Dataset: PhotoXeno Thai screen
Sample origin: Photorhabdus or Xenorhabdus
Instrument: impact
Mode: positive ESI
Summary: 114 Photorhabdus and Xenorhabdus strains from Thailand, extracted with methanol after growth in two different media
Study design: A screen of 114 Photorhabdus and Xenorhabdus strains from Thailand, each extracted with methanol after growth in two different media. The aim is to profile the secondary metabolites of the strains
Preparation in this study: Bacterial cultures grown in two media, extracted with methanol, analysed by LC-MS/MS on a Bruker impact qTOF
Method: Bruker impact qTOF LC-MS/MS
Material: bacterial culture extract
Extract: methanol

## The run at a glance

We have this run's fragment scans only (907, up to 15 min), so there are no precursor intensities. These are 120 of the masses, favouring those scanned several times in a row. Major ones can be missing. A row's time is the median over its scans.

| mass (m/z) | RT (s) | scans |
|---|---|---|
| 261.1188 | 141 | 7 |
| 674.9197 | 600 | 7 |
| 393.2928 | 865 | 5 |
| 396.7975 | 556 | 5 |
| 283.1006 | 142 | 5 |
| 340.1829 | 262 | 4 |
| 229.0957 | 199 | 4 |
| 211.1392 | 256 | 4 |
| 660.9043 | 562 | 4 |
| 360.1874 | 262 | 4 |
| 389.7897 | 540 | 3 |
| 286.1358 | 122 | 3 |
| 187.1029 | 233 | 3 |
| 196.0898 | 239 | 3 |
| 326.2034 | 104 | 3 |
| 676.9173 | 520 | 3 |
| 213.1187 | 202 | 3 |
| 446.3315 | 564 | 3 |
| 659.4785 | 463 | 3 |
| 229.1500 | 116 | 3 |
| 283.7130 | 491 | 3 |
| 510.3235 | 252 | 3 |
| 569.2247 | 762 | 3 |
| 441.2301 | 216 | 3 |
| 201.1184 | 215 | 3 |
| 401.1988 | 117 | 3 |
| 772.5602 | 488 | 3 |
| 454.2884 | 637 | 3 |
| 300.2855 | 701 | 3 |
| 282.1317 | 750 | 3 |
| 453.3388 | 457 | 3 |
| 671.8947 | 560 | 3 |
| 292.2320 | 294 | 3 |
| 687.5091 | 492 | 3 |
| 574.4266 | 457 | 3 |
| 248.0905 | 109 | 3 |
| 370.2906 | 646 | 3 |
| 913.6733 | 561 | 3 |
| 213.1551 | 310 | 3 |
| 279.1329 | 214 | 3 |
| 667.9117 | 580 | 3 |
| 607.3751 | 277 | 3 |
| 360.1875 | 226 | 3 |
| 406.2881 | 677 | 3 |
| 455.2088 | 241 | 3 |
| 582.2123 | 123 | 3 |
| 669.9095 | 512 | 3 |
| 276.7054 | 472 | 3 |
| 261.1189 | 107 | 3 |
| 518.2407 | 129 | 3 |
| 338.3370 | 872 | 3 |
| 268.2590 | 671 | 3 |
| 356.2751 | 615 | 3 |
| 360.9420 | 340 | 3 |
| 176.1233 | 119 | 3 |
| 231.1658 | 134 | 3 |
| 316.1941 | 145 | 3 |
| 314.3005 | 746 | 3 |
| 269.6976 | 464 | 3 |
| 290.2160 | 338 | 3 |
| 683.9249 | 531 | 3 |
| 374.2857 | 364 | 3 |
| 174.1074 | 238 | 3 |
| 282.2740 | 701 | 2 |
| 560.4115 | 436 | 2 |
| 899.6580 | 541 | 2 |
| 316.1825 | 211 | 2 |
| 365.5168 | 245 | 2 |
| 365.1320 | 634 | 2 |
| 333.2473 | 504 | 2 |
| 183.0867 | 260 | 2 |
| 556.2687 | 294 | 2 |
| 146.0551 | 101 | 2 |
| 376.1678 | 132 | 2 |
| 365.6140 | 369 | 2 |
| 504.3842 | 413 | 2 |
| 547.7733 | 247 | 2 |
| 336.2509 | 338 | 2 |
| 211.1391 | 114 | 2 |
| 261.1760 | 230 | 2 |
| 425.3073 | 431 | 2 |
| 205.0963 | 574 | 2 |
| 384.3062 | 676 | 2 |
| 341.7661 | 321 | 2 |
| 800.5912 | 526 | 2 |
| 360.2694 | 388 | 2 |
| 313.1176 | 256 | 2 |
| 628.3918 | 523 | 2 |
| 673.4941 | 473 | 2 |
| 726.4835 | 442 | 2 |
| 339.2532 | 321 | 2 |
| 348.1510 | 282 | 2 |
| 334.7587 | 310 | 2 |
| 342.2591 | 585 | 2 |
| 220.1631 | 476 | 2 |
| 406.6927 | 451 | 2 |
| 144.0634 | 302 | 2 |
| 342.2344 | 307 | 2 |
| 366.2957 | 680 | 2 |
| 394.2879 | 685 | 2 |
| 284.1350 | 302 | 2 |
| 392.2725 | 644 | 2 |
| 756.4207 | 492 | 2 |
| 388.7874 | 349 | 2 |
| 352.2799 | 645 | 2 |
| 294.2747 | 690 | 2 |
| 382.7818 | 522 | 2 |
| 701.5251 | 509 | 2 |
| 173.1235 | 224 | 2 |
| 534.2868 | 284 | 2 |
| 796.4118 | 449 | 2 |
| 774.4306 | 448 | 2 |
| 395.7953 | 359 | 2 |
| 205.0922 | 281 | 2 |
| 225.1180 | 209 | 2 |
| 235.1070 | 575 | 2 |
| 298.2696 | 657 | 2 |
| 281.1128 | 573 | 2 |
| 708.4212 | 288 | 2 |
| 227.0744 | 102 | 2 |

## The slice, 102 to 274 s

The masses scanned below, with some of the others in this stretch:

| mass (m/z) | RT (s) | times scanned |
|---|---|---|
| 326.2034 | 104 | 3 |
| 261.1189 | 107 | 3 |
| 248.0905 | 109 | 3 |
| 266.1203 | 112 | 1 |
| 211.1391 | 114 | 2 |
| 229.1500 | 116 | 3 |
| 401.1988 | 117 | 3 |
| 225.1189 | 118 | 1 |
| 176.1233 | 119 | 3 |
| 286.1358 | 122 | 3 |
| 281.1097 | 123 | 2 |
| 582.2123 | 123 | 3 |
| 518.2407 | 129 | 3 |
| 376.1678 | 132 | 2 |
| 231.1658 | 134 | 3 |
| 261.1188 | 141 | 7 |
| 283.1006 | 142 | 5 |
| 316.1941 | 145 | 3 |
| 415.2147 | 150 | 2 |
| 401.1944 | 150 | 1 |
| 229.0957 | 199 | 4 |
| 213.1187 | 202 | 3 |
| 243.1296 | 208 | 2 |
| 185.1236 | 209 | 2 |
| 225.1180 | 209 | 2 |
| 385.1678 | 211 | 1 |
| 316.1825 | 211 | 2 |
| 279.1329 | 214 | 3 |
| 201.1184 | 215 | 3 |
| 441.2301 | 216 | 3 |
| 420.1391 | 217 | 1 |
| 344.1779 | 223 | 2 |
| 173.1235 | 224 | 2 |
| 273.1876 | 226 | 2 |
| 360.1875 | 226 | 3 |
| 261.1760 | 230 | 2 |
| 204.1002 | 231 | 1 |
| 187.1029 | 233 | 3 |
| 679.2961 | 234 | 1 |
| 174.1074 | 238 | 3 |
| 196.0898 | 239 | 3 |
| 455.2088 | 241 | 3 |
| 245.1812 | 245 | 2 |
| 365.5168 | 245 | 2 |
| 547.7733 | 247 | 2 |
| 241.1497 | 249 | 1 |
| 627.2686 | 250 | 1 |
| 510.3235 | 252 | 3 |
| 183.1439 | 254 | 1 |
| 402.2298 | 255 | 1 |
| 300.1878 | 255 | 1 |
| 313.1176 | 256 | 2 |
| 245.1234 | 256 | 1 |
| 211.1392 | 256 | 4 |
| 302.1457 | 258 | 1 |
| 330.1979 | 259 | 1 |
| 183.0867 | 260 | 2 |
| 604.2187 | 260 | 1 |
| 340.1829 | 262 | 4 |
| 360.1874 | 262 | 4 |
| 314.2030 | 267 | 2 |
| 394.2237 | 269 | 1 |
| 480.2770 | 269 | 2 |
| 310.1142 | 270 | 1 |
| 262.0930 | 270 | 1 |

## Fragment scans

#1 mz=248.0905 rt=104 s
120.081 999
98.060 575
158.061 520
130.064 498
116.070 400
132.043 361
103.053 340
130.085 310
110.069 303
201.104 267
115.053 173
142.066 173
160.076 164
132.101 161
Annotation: Ion formula probably C13H14NO4+.
Peak formulas, by exact mass: 98.060 = C5H8NO+ loss of C8H6O3 | 103.053 = C8H7+ loss of C5H7NO4 | 115.053 = C9H7+ loss of C4H7NO4 | 116.070 = C5H10NO2+ loss of C8H4O2 | 120.081 = C8H10N+ loss of C5H4O4 | 130.064 = C9H8N+ loss of C4H6O4 | 132.043 = C8H6NO+ loss of C5H8O3 | 142.066 = C10H8N+ loss of C3H6O4 | 158.061 = C10H8NO+ loss of C3H6O3 | 160.076 = C10H10NO+ loss of C3H4O3

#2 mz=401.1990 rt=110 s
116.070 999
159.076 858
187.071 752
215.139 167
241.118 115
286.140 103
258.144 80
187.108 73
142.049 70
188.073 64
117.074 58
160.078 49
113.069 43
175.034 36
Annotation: Likely formula C17H28N4O7 ([M+H]+, ion C17H29N4O7+).
Peak formulas, by exact mass: 113.069 = C5H9N2O+ | 116.070 = C5H10NO2+ | 142.049 = C6H8NO3+ | 159.076 = C6H11N2O3+ | 187.071 = C7H11N2O4+ | 187.108 = C8H15N2O3+ | 215.139 = C10H19N2O3+ loss of C7H10N2O4 | 241.118 = C11H17N2O4+ loss of C6H12N2O3 | 286.140 = C12H20N3O5+ loss of C5H9NO2

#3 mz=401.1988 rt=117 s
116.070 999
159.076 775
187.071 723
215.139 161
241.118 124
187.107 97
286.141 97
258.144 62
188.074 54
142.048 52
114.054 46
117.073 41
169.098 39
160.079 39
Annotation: Likely formula C17H28N4O7 ([M+H]+, ion C17H29N4O7+). Likely class: Carboxylic acids and derivatives.
Peak formulas, by exact mass: 114.054 = C5H8NO2+ | 116.070 = C5H10NO2+ | 142.048 = C6H8NO3+ | 159.076 = C6H11N2O3+ | 187.071 = C7H11N2O4+ | 187.107 = C8H15N2O3+ | 215.139 = C10H19N2O3+ loss of C7H10N2O4 | 241.118 = C11H17N2O4+ loss of C6H12N2O3 | 258.144 = C11H20N3O4+ loss of C6H9NO3

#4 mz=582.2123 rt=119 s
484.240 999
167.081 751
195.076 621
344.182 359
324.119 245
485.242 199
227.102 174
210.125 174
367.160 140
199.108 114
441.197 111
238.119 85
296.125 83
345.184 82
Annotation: Likely formula C21H36N5O12P ([M+H]+, ion C21H37N5O12P+).
Peak formulas, by exact mass: 484.240 = C21H34N5O8+ loss of H3PO4

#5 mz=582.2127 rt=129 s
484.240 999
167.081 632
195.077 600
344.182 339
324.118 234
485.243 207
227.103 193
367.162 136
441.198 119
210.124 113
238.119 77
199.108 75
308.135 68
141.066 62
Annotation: Likely formula C21H36N5O12P ([M+H]+, ion C21H37N5O12P+).
Peak formulas, by exact mass: 484.240 = C21H34N5O8+ loss of H3PO4

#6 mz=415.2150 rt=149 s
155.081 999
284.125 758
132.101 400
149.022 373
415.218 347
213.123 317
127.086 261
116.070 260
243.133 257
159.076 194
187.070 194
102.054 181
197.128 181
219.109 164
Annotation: Likely formula C18H30N4O7 ([M+H]+, ion C18H31N4O7+). Likely class: Polypeptides.
Ranked candidates for C18H30N4O7 [M+H]+: CC(C)CC(NC(=O)C(CCC(=O)O)NC(=O)CNC(=O)C1CCCN1)C(=O)O (in silico): 0.06 | CCC(C)C(NC(=O)C(CCC(=O)O)NC(=O)CNC(=O)C1CCCN1)C(=O)O (in silico): 0.05 | not listed: 0.89
Peak formulas, by exact mass: 102.054 = C4H8NO2+ | 116.070 = C5H10NO2+ | 127.086 = C6H11N2O+ | 132.101 = C6H14NO2+ | 149.022 = C8H5O3+ | 155.081 = C7H11N2O2+ | 159.076 = C6H11N2O3+ | 187.070 = C7H11N2O4+ | 197.128 = C10H17N2O2+ | 213.123 = C10H17N2O3+ | 243.133 = C11H19N2O4+ loss of C7H12N2O3 | 415.218 = C18H31N4O7+ (precursor)

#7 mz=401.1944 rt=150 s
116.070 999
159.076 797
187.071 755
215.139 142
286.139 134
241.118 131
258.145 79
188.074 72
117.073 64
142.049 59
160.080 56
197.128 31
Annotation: Likely formula C17H28N4O7 ([M+H]+, ion C17H29N4O7+). Likely class: Carboxylic acids and derivatives.
Peak formulas, by exact mass: 116.070 = C5H10NO2+ | 142.049 = C6H8NO3+ | 159.076 = C6H11N2O3+ | 187.071 = C7H11N2O4+ | 215.139 = C10H19N2O3+ loss of C7H10N2O4 | 241.118 = C11H17N2O4+ loss of C6H12N2O3 | 286.139 = C12H20N3O5+ loss of C5H9NO2

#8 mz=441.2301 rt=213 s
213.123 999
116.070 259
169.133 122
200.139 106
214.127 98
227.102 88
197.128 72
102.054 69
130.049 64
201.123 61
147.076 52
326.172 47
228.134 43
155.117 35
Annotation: Likely formula C20H32N4O7 ([M+H]+, ion C20H33N4O7+).
Peak formulas, by exact mass: 102.054 = C4H8NO2+ | 116.070 = C5H10NO2+ | 130.049 = C5H8NO3+ | 147.076 = C5H11N2O3+ | 169.133 = C9H17N2O+ | 197.128 = C10H17N2O2+ | 200.139 = C9H18N3O2+ | 201.123 = C9H17N2O3+ | 213.123 = C10H17N2O3+ | 227.102 = C10H15N2O4+

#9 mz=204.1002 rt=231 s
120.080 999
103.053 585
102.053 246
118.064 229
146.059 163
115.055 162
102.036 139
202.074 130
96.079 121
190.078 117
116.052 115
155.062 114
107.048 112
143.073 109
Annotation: Ion formula probably C12H14NO2+.
Peak formulas, by exact mass: 96.079 = C6H10N+ loss of C6H4O2 | 102.053 = C4H8NO2+ loss of C8H6 | 103.053 = C8H7+ loss of C4H7NO2 | 107.048 = C7H7O+ loss of C5H7NO | 115.055 = C9H7+ loss of C3H7NO2 | 118.064 = C8H8N+ loss of C4H6O2 | 120.080 = C8H10N+ loss of C4H4O2 | 146.059 = C9H8NO+ loss of C3H6O

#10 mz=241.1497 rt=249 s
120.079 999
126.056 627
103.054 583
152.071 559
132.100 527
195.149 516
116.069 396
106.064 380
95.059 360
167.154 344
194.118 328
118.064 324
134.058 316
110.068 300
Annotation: By mass alone: 167.154 C10H19N2+, 116.069 C5H10NO2+.

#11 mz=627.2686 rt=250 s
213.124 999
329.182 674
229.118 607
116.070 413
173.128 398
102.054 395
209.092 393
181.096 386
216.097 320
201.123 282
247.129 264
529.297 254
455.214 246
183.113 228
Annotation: Losses from the precursor: H3PO4 to 529.297. By mass alone: 116.070 C5H10NO2+, 102.054 C4H8NO2+.

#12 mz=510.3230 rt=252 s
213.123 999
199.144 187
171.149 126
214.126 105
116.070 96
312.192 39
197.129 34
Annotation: Likely CC(C)C(N)C(=O)NC(C(=O)NC(C(=O)N1CCCC1C(=O)N1CCCC1C(=O)O)C(C)C)C(C)C or a close isomer (C25H43N5O6, [M+H]+). Likely class: Polypeptides.
Peak formulas, by exact mass: 116.070 = C5H10NO2+ | 171.149 = C9H19N2O+ | 199.144 = C10H19N2O2+ | 213.123 = C10H17N2O3+

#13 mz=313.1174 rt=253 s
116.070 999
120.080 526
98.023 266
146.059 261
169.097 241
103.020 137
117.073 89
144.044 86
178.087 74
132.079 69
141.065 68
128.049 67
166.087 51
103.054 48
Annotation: Likely formula C14H20N2O4S ([M+H]+, ion C14H21N2O4S+). A better scan would help confirm this.
Peak formulas, by exact mass: 98.023 = C4H4NO2+ | 103.020 = C4H7OS+ | 103.054 = C8H7+ | 116.070 = C5H10NO2+ loss of C9H11NO2S | 120.080 = C8H10N+ loss of C6H11NO4S | 128.049 = C9H6N+ | 132.079 = C9H10N+ loss of C5H11NO4S | 141.065 = C6H9N2O2+ loss of C8H12O2S | 144.044 = C9H6NO+ | 146.059 = C9H8NO+ loss of C5H13NO3S | 169.097 = C8H13N2O2+ loss of C6H8O2S

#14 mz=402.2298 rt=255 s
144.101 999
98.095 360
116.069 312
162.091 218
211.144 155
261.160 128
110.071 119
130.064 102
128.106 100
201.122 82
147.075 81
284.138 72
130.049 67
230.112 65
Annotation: Likely formula C17H31N5O6 ([M+H]+, ion C17H32N5O6+). A better scan would help confirm this.
Peak formulas, by exact mass: 98.095 = C6H12N+ | 110.071 = C5H8N3+ | 116.069 = C5H10NO2+ | 128.106 = C7H14NO+ | 130.049 = C5H8NO3+ | 130.064 = C9H8N+ | 144.101 = C7H14NO2+ | 147.075 = C5H11N2O3+ | 162.091 = C10H12NO+ | 201.122 = C9H17N2O3+ | 211.144 = C11H19N2O2+ loss of C6H13N3O4 | 230.112 = C9H16N3O4+ loss of C8H16N2O2 | 261.160 = C15H21N2O2+ | 284.138 = C16H18N3O2+

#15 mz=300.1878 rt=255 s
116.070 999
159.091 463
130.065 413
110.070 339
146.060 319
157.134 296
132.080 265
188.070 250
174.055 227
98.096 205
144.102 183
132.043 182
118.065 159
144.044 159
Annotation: By mass alone: 116.070 C5H10NO2+, 98.096 C6H12N+.

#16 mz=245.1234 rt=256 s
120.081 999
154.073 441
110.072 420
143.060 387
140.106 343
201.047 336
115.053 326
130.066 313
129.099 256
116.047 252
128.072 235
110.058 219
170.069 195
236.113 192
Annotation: No confident match or formula.

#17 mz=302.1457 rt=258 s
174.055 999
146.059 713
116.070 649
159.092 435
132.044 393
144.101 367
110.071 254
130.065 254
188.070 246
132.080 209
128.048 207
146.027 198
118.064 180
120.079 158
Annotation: [M+H]+ of C16H19N3O3; a weak lead is trp-pro, NC(Cc1c[nH]c2ccccc12)C(=O)N1CCCC1C(=O)O or something close to it. A better scan would help confirm this.
Ranked candidates for C16H19N3O3 [M+H]+: trp-pro, NC(Cc1c[nH]c2ccccc12)C(=O)N1CCCC1C(=O)O: 0.45 | not listed: 0.55
Peak formulas, by exact mass: 110.071 = C5H8N3+ loss of C11H12O3 | 116.070 = C5H10NO2+ loss of C11H10N2O | 118.064 = C8H8N+ loss of C8H12N2O3 | 120.079 = C8H10N+ loss of C8H10N2O3 | 128.048 = C9H6N+ loss of C7H14N2O3 | 130.065 = C9H8N+ loss of C7H12N2O3 | 132.044 = C8H6NO+ loss of C8H14N2O2 | 132.080 = C9H10N+ loss of C7H10N2O3 | 144.101 = C7H14NO2+ loss of C9H6N2O | 146.059 = C9H8NO+ loss of C7H12N2O2 | 159.092 = C10H11N2+ loss of C6H9NO3 | 174.055 = C10H8NO2+ loss of C6H12N2O | 188.070 = C11H10NO2+ loss of C5H10N2O

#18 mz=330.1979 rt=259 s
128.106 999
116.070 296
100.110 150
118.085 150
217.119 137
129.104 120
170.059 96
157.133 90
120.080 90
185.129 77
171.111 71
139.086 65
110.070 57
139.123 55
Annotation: Ion formula probably C15H28N3O5+.
Peak formulas, by exact mass: 100.110 = C6H14N+ | 110.070 = C5H8N3+ | 116.070 = C5H10NO2+ | 118.085 = C5H12NO2+ | 120.080 = C8H10N+ | 128.106 = C7H14NO+ | 139.086 = C7H11N2O+ loss of C8H17NO4 | 139.123 = C8H15N2+ loss of C7H13NO5 | 157.133 = C8H17N2O+ loss of C7H11NO4 | 170.059 = C11H8NO+ | 171.111 = C8H15N2O2+ loss of C7H13NO3 | 185.129 = C9H17N2O2+ loss of C6H11NO3

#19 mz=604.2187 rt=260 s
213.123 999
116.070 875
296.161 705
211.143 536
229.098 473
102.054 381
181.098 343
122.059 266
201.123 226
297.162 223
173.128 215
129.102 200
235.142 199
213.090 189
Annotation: By mass alone: 116.070 C5H10NO2+, 102.054 C4H8NO2+.

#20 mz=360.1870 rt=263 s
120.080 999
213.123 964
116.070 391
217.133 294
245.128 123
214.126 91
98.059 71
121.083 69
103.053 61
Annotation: Likely Phe-Pro-Pro, NC(Cc1ccccc1)C(=O)N1CCCC1C(=O)N1CCCC1C(=O)O or a close isomer (C19H25N3O4, [M+H]+).
Peak formulas, by exact mass: 98.059 = C5H8NO+ | 103.053 = C8H7+ | 116.070 = C5H10NO2+ | 120.080 = C8H10N+ | 213.123 = C10H17N2O3+ loss of C9H9NO | 217.133 = C13H17N2O+ loss of C6H9NO3 | 245.128 = C14H17N2O2+ loss of C5H9NO2

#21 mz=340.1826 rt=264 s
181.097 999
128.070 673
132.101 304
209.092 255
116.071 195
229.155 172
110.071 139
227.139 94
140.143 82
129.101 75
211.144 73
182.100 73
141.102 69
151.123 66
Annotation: By mass alone: 151.123 C9H15N2+, 140.143 C9H18N+, 116.071 C5H10NO2+. Formula candidates: C16H26N3O5+, score 0.09.

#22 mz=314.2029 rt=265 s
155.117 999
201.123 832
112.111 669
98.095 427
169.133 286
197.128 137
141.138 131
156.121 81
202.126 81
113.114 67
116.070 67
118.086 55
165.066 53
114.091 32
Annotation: Likely formula C15H27N3O4 ([M+H]+, ion C15H28N3O4+). Likely class: Carboxylic acids and derivatives.
Peak formulas, by exact mass: 98.095 = C6H12N+ | 112.111 = C7H14N+ | 116.070 = C5H10NO2+ loss of C10H18N2O2 | 118.086 = C5H12NO2+ loss of C10H16N2O2 | 141.138 = C8H17N2+ loss of C7H11NO4 | 155.117 = C8H15N2O+ loss of C7H13NO3 | 165.066 = C8H9N2O2+ | 169.133 = C9H17N2O+ loss of C6H11NO3 | 197.128 = C10H17N2O2+ loss of C5H11NO2 | 201.123 = C9H17N2O3+ loss of C6H11NO

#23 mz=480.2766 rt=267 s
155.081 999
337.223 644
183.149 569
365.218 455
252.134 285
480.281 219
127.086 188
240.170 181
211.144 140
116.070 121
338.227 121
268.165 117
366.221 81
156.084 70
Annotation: [M+H]+ of C23H37N5O6; a weak lead is CCC(C)C(NC(=O)C1CCCN1C(=O)CNC(=O)C1CCCN1)C(=O)N1CCCC1C(=O)O or something close to it. Likely class: Polypeptides.
Peak formulas, by exact mass: 116.070 = C5H10NO2+ | 127.086 = C6H11N2O+ | 155.081 = C7H11N2O2+ | 183.149 = C10H19N2O+ | 211.144 = C11H19N2O2+ | 365.218 = C18H29N4O4+ loss of C5H9NO2 | 480.281 = C23H38N5O6+ (precursor)

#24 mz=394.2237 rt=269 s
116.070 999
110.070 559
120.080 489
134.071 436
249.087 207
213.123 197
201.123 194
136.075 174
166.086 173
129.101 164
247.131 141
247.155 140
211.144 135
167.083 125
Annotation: By mass alone: 116.070 C5H10NO2+.

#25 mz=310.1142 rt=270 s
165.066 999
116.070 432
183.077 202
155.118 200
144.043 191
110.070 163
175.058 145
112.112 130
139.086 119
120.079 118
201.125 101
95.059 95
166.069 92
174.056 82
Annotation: By mass alone: 116.070 C5H10NO2+, 112.112 C7H14N+.

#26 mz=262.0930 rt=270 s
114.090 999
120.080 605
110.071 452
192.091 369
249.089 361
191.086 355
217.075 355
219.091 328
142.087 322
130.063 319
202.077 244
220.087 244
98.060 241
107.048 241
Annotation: Ion formula probably C16H12N3O+. A better scan would help confirm this.

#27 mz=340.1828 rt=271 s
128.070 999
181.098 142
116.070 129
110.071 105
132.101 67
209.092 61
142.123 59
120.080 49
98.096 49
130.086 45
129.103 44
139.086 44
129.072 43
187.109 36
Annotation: By mass alone: 116.070 C5H10NO2+. Formula candidates: C16H26N3O5+, score 0.10.

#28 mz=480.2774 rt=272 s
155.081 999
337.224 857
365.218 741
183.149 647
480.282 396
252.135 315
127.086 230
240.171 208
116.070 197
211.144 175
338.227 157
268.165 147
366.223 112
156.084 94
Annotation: [M+H]+ of C23H37N5O6; a weak lead is CCC(C)C(NC(=O)C1CCCN1C(=O)CNC(=O)C1CCCN1)C(=O)N1CCCC1C(=O)O or something close to it. Likely class: Polypeptides.
Ranked candidates for C23H37N5O6 [M+H]+: CCC(C)C(NC(=O)C1CCCN1C(=O)CNC(=O)C1CCCN1)C(=O)N1CCCC1C(=O)O: 0.35 | CC(C)CC(NC(=O)C1CCCN1C(=O)CNC(=O)C1CCCN1)C(=O)N1CCCC1C(=O)O (in silico): 0.04 | not listed: 0.61
Peak formulas, by exact mass: 116.070 = C5H10NO2+ | 127.086 = C6H11N2O+ | 155.081 = C7H11N2O2+ | 183.149 = C10H19N2O+ | 211.144 = C11H19N2O2+ | 365.218 = C18H29N4O4+ loss of C5H9NO2 | 480.282 = C23H38N5O6+ (precursor)

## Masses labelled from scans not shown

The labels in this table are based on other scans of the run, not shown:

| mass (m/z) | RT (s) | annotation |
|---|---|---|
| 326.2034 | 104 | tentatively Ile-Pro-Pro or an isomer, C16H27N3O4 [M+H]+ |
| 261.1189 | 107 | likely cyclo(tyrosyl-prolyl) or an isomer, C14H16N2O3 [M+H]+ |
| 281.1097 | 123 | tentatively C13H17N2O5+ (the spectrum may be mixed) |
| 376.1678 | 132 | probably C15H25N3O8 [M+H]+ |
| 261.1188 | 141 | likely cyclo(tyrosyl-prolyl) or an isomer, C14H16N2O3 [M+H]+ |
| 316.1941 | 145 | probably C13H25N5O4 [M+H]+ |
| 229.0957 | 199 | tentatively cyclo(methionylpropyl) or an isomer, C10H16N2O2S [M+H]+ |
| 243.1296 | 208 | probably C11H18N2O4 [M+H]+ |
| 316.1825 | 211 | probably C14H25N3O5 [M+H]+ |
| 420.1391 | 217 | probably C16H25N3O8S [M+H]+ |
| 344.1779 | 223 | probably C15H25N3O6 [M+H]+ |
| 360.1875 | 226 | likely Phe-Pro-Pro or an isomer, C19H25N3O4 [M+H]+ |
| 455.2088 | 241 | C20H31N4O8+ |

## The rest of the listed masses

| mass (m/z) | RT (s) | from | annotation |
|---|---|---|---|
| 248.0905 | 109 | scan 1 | tentatively C13H14NO4+ |
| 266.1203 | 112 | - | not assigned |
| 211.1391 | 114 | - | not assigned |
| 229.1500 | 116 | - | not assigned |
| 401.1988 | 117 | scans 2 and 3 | probably C17H28N4O7 [M+H]+ |
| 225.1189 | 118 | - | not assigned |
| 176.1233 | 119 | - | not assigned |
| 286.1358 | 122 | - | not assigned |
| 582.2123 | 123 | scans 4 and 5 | probably C21H36N5O12P [M+H]+ |
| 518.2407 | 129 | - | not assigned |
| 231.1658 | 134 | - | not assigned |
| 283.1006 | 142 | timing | probably [M+Na]+ of the molecule that gives 261.1188 (likely cyclo(tyrosyl-prolyl) or an isomer) |
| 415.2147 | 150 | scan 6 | probably C18H30N4O7 [M+H]+ |
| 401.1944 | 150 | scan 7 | probably C17H28N4O7 [M+H]+ |
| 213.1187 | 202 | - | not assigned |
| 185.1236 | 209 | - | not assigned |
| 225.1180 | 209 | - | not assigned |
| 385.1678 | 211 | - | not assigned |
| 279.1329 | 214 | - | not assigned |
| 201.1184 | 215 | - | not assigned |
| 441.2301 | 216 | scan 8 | probably C20H32N4O7 [M+H]+ |
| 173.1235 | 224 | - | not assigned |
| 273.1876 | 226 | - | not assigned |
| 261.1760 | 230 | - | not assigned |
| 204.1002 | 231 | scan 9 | tentatively C12H14NO2+ |
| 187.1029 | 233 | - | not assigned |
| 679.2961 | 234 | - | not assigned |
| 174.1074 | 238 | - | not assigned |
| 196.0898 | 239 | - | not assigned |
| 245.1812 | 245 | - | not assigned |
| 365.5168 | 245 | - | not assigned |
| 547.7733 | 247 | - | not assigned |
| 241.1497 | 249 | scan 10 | not assigned |
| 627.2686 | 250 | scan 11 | not assigned |
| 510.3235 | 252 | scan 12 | likely CC(C)C(N)C(=O)NC(C(=O)NC(C(=O)N1CCCC1C(=O)N1CCCC1C(=O)O)C(C)C)C(C)C or an isomer, C25H43N5O6 [M+H]+ |
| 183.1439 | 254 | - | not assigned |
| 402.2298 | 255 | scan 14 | probably C17H31N5O6 [M+H]+ |
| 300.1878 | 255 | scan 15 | not assigned |
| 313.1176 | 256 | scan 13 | probably C14H20N2O4S [M+H]+ |
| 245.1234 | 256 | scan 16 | not assigned |
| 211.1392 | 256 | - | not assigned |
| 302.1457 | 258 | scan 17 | tentatively trp-pro or an isomer, C16H19N3O3 [M+H]+ |
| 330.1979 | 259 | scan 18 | tentatively C15H28N3O5+ |
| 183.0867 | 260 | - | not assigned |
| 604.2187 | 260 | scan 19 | not assigned |
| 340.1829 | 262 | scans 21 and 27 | not assigned |
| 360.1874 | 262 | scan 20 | likely Phe-Pro-Pro or an isomer, C19H25N3O4 [M+H]+ |
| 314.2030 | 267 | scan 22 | probably C15H27N3O4 [M+H]+ |
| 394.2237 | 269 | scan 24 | not assigned |
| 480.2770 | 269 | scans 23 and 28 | tentatively CCC(C)C(NC(=O)C1CCCN1C(=O)CNC(=O)C1CCCN1)C(=O)N1CCCC1C(=O)O or an isomer, C23H37N5O6 [M+H]+ |
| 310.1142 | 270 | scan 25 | not assigned |
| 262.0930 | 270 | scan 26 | tentatively C16H12N3O+ |

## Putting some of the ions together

- At 141 s, 2 masses probably come from one molecule, likely cyclo(tyrosyl-prolyl) or an isomer (C14H16N2O3): 261.1188 [M+H]+ and 283.1006 [M+Na]+.